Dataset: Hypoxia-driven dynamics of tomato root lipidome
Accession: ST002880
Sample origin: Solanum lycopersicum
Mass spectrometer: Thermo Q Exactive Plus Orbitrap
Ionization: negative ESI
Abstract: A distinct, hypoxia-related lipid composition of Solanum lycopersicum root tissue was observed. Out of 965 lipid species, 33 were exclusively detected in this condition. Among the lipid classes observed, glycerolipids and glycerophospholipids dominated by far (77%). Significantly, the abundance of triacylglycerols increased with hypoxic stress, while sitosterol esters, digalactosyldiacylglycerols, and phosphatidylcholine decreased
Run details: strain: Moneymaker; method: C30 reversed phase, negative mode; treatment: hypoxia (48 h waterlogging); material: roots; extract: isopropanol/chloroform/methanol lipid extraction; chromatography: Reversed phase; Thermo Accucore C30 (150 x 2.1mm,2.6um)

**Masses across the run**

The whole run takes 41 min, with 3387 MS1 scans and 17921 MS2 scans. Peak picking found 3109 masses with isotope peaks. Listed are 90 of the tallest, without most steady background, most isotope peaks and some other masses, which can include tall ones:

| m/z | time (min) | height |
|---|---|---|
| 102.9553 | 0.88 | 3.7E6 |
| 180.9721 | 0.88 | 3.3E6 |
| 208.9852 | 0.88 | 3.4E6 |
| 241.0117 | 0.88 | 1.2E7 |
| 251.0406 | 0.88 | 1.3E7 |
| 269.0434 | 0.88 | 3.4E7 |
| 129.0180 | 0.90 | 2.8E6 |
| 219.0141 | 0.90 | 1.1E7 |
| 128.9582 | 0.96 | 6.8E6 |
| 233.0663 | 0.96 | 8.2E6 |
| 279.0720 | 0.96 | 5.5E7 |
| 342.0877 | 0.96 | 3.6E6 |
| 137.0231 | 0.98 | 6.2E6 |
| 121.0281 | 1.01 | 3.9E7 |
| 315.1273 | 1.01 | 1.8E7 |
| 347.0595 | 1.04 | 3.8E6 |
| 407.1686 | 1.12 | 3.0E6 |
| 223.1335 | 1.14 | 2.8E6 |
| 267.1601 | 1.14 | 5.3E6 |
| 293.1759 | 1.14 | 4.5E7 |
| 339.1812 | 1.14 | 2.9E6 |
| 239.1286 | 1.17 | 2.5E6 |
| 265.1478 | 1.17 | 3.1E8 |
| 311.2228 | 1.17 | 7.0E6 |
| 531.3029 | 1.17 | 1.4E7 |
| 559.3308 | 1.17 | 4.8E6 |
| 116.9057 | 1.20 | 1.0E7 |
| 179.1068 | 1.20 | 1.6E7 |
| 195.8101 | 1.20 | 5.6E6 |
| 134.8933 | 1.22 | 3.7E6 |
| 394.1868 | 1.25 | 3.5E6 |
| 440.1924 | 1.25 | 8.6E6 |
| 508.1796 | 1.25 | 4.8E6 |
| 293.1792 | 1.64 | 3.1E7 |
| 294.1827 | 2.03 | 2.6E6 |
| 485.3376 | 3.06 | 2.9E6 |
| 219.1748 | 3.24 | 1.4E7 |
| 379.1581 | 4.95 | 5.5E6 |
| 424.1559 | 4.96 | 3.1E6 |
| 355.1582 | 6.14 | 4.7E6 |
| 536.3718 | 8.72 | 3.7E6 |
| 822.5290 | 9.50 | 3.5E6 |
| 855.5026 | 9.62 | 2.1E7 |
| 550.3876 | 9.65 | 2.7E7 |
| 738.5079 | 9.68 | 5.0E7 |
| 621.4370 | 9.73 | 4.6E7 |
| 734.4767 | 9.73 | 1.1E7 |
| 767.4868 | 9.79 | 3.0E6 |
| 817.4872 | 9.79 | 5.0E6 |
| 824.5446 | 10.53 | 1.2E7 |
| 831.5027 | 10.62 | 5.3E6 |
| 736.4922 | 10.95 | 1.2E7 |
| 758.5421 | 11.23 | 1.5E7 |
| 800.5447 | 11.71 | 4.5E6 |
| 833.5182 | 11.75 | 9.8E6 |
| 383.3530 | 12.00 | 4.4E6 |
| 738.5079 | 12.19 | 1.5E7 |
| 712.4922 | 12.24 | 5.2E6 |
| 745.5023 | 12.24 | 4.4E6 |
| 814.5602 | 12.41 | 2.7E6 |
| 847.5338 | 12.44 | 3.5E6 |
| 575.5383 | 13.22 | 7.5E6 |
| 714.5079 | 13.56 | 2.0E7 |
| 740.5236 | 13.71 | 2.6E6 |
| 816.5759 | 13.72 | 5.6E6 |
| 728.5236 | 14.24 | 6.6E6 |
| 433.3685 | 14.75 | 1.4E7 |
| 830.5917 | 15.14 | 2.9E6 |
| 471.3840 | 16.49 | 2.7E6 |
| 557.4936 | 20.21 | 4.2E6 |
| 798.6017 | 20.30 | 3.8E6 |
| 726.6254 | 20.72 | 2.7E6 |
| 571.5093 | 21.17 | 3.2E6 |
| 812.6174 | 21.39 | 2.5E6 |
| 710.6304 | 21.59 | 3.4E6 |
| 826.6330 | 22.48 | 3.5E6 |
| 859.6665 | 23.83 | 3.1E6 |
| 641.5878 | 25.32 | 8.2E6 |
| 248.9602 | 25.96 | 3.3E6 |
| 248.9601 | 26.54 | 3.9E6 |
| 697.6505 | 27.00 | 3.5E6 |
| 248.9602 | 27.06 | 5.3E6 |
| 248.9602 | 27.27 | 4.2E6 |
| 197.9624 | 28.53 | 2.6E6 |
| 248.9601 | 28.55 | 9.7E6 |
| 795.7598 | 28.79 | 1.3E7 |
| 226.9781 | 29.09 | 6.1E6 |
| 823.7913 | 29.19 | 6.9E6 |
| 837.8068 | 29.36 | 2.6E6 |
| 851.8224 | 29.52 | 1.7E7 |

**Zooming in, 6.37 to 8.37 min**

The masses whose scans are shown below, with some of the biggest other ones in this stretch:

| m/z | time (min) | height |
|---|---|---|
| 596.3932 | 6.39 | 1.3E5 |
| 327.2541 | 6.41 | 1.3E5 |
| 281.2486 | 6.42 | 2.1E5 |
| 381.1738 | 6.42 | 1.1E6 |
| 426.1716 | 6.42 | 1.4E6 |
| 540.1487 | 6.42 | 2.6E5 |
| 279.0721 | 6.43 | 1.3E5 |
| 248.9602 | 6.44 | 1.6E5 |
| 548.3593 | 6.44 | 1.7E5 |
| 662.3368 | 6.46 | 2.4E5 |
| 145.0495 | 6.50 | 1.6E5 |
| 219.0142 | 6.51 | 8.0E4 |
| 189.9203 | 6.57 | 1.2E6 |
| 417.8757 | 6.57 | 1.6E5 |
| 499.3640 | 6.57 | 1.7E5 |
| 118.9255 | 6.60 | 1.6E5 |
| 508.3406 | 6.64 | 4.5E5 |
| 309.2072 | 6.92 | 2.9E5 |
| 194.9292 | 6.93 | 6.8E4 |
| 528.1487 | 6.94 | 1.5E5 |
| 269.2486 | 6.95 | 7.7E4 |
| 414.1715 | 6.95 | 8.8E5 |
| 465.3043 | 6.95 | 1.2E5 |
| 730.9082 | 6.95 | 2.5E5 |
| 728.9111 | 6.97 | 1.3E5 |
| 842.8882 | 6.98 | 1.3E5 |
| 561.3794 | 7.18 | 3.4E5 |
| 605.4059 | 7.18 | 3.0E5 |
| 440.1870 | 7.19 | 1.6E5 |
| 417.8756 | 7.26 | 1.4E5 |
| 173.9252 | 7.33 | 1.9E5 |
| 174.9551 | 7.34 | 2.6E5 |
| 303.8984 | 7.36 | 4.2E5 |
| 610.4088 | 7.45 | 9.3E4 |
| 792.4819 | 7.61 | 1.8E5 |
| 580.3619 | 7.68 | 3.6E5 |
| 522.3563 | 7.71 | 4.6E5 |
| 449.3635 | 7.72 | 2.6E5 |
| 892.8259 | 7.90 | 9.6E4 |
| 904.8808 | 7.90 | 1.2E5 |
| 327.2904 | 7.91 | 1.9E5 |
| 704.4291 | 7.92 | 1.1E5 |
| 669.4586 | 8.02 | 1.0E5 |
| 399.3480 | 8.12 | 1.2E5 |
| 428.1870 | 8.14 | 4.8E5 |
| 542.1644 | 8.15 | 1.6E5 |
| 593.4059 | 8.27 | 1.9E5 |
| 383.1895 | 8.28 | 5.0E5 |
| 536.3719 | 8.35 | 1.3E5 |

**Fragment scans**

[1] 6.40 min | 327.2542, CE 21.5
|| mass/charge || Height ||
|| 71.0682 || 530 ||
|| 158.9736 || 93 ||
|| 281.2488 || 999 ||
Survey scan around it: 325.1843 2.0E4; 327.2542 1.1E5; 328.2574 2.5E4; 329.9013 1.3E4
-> Ion formula C19H35O4-; adduct and structure open.
Peak assignments:
- 281.2488: C18H33O2- loss of CH2O2

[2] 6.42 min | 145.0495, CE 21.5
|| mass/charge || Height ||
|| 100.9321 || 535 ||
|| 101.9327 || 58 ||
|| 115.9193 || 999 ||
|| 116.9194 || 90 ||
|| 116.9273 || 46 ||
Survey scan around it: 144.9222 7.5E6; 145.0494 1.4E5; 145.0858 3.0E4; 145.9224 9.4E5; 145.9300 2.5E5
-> Reads as inorganic or metal-containing ion. The spectrum may be mixed.

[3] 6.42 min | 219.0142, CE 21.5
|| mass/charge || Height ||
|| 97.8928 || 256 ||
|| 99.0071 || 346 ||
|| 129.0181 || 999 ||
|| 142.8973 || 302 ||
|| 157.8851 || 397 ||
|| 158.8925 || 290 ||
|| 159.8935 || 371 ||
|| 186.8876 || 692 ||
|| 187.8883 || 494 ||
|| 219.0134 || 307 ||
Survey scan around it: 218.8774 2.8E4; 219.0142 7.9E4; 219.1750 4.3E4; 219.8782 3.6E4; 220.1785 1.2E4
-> Reads as inorganic or metal-containing ion. The spectrum may be mixed.

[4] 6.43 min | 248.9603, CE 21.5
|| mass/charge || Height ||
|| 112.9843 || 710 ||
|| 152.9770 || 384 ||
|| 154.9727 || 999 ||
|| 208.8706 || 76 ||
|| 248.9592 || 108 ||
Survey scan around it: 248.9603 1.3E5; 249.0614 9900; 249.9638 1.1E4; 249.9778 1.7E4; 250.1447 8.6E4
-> Reads as inorganic or metal-containing ion.

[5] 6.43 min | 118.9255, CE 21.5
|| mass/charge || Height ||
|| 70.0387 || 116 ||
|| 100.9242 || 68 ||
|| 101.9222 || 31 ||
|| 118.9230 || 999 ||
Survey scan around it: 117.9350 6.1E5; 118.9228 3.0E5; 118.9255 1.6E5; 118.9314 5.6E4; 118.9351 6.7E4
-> Reads as inorganic or metal-containing ion.

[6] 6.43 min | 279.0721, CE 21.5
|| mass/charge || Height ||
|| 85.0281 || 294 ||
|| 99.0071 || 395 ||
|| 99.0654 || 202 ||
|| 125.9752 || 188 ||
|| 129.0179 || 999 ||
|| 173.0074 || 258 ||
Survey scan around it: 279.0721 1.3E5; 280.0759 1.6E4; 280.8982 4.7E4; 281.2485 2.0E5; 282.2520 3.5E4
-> Ion formula C10H15O9-; adduct and structure open.

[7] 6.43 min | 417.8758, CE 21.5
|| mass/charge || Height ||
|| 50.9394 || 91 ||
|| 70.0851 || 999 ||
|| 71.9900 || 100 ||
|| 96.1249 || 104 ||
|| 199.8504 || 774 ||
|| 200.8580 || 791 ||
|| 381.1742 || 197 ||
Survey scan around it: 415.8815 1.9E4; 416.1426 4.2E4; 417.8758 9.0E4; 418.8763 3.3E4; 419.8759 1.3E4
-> Reads as inorganic or metal-containing ion.

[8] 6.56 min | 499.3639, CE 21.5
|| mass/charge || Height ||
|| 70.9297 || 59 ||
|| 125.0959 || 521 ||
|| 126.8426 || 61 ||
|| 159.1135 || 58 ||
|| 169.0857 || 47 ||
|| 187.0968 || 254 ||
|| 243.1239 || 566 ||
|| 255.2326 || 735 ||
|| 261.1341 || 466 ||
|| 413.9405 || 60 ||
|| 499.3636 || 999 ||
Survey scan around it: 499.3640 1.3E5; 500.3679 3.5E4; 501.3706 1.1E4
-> Ion formula C28H51O7-; adduct and structure open. Likely class: Glycerolipids.
Peak assignments:
- 187.0968: C9H15O4-
- 243.1239: C12H19O5-
- 255.2326: C16H31O2-
- 261.1341: C12H21O6-
- 499.3636: C28H51O7- (precursor)

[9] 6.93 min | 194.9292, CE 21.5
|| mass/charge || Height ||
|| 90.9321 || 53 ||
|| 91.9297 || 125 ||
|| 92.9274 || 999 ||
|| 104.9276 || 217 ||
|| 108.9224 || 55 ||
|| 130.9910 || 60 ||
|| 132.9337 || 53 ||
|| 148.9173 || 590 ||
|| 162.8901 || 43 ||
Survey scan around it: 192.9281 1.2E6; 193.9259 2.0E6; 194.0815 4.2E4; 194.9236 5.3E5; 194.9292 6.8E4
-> Reads as inorganic or metal-containing ion. The spectrum may be mixed.

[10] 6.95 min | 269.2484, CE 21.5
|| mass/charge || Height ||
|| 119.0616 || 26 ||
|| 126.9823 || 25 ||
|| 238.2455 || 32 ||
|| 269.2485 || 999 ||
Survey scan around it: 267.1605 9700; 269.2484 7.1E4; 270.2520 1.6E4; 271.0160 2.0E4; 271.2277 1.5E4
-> Ion formula probably C17H33O2-.

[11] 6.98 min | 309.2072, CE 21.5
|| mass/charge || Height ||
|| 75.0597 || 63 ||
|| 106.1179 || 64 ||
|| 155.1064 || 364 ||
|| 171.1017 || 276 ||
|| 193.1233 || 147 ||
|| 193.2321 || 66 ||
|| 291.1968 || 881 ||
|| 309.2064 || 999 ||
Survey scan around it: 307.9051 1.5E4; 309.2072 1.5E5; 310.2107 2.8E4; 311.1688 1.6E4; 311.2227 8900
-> C18H29O4-; most likely C18H30O4 as [M-H]-. No structure assigned. Likely class: Fatty Acyls.
Peak assignments:
- 171.1017: C9H15O3- loss of C9H14O
- 193.1233: C12H17O2- loss of C6H12O2
- 291.1968: C18H27O3- loss of H2O
- 309.2064: C18H29O4- (precursor)

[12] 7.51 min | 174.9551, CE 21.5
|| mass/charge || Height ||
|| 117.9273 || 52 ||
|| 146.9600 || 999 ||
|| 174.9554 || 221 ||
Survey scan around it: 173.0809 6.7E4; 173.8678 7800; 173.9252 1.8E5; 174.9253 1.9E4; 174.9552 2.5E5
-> Reads as inorganic or metal-containing ion.

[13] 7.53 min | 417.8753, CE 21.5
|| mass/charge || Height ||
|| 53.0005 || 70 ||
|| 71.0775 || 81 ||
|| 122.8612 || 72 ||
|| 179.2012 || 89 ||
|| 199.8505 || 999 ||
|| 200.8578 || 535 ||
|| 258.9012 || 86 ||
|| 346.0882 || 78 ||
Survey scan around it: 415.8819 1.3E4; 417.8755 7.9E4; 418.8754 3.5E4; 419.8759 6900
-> Reads as inorganic or metal-containing ion.

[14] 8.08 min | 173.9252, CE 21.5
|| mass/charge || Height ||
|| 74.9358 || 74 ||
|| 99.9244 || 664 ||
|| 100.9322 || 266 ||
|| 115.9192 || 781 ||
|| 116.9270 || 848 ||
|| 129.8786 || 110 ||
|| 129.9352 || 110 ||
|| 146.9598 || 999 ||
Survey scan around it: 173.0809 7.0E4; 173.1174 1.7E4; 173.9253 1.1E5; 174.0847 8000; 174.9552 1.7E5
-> Reads as inorganic or metal-containing ion.

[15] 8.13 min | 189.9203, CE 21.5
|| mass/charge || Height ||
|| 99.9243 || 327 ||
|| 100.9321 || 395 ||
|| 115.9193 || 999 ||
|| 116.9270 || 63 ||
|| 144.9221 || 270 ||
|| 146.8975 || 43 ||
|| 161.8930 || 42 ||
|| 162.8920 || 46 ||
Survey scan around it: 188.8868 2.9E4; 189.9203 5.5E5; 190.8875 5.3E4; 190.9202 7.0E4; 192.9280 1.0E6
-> Reads as inorganic or metal-containing ion.

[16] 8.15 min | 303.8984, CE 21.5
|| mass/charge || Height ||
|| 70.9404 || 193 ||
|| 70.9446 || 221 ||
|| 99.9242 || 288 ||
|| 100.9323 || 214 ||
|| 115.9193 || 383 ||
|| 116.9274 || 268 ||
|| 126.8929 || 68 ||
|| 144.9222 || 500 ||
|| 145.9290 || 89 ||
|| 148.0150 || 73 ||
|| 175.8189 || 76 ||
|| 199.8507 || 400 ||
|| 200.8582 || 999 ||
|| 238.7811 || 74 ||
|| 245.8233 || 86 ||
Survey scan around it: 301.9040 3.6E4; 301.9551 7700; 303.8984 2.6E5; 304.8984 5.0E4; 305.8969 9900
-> Reads as inorganic or metal-containing ion.

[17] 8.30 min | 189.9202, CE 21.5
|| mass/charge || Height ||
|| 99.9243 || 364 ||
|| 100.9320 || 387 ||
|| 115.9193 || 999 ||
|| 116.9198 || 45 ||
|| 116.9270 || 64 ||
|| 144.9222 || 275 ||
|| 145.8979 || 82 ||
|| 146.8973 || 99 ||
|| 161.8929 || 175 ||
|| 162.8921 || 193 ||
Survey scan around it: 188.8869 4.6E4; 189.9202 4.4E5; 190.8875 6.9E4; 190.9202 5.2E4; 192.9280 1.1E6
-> Reads as inorganic or metal-containing ion.

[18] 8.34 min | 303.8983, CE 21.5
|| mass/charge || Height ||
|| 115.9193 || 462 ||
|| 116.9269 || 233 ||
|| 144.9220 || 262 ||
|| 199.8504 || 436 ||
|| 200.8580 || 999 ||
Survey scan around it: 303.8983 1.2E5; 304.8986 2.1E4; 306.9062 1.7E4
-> Reads as inorganic or metal-containing ion.

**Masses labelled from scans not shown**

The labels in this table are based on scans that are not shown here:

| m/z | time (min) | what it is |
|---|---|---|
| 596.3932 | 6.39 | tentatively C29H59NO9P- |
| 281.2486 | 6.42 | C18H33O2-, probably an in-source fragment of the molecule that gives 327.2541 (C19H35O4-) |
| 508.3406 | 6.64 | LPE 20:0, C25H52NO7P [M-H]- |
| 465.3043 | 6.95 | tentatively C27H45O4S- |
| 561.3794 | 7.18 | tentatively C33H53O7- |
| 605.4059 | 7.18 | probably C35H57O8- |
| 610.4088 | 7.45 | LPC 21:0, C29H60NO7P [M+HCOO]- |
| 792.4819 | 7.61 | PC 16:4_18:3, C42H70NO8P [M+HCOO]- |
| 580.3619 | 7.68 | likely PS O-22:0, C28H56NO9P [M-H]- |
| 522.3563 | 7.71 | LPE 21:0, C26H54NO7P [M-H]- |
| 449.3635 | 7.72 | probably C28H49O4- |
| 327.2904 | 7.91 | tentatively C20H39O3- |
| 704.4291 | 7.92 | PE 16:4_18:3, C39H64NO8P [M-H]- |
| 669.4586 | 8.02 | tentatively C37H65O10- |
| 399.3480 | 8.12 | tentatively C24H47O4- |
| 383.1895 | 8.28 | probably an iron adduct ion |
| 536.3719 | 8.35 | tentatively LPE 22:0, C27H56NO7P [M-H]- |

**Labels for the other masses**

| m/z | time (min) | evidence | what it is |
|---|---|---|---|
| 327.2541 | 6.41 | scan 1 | C19H35O4- |
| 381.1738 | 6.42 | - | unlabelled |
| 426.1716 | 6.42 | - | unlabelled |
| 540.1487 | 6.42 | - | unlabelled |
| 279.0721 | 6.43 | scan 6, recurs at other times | probably C10H15O9- (perhaps background, or a peak's tail) |
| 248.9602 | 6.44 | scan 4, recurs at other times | probably an inorganic or metal-containing ion (perhaps background, or a peak's tail) |
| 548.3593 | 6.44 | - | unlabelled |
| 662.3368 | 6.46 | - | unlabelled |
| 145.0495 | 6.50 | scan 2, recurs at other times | probably an inorganic or metal-containing ion (perhaps background, or a peak's tail) |
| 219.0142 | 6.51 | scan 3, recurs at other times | probably an inorganic or metal-containing ion (perhaps background, or a peak's tail) |
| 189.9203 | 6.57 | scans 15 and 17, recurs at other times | probably an inorganic or metal-containing ion (perhaps background, or a peak's tail) |
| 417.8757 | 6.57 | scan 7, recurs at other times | probably an inorganic or metal-containing ion (perhaps background, or a peak's tail) |
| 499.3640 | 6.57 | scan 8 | C28H51O7- |
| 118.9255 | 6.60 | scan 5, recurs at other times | probably an inorganic or metal-containing ion (perhaps background, or a peak's tail) |
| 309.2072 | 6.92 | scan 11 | probably C18H30O4 [M-H]- |
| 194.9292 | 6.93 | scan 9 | probably an inorganic or metal-containing ion |
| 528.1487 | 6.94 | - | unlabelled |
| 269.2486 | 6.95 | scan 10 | tentatively C17H33O2- |
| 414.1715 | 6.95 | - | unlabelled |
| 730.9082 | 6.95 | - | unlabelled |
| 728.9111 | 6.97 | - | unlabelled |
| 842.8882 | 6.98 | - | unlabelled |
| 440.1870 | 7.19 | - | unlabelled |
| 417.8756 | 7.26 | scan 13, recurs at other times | probably an inorganic or metal-containing ion (perhaps background, or a peak's tail) |
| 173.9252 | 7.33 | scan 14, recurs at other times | probably an inorganic or metal-containing ion (perhaps background, or a peak's tail) |
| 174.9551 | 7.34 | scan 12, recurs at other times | probably an inorganic or metal-containing ion (perhaps background, or a peak's tail) |
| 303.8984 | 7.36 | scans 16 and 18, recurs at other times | probably an inorganic or metal-containing ion (perhaps background, or a peak's tail) |
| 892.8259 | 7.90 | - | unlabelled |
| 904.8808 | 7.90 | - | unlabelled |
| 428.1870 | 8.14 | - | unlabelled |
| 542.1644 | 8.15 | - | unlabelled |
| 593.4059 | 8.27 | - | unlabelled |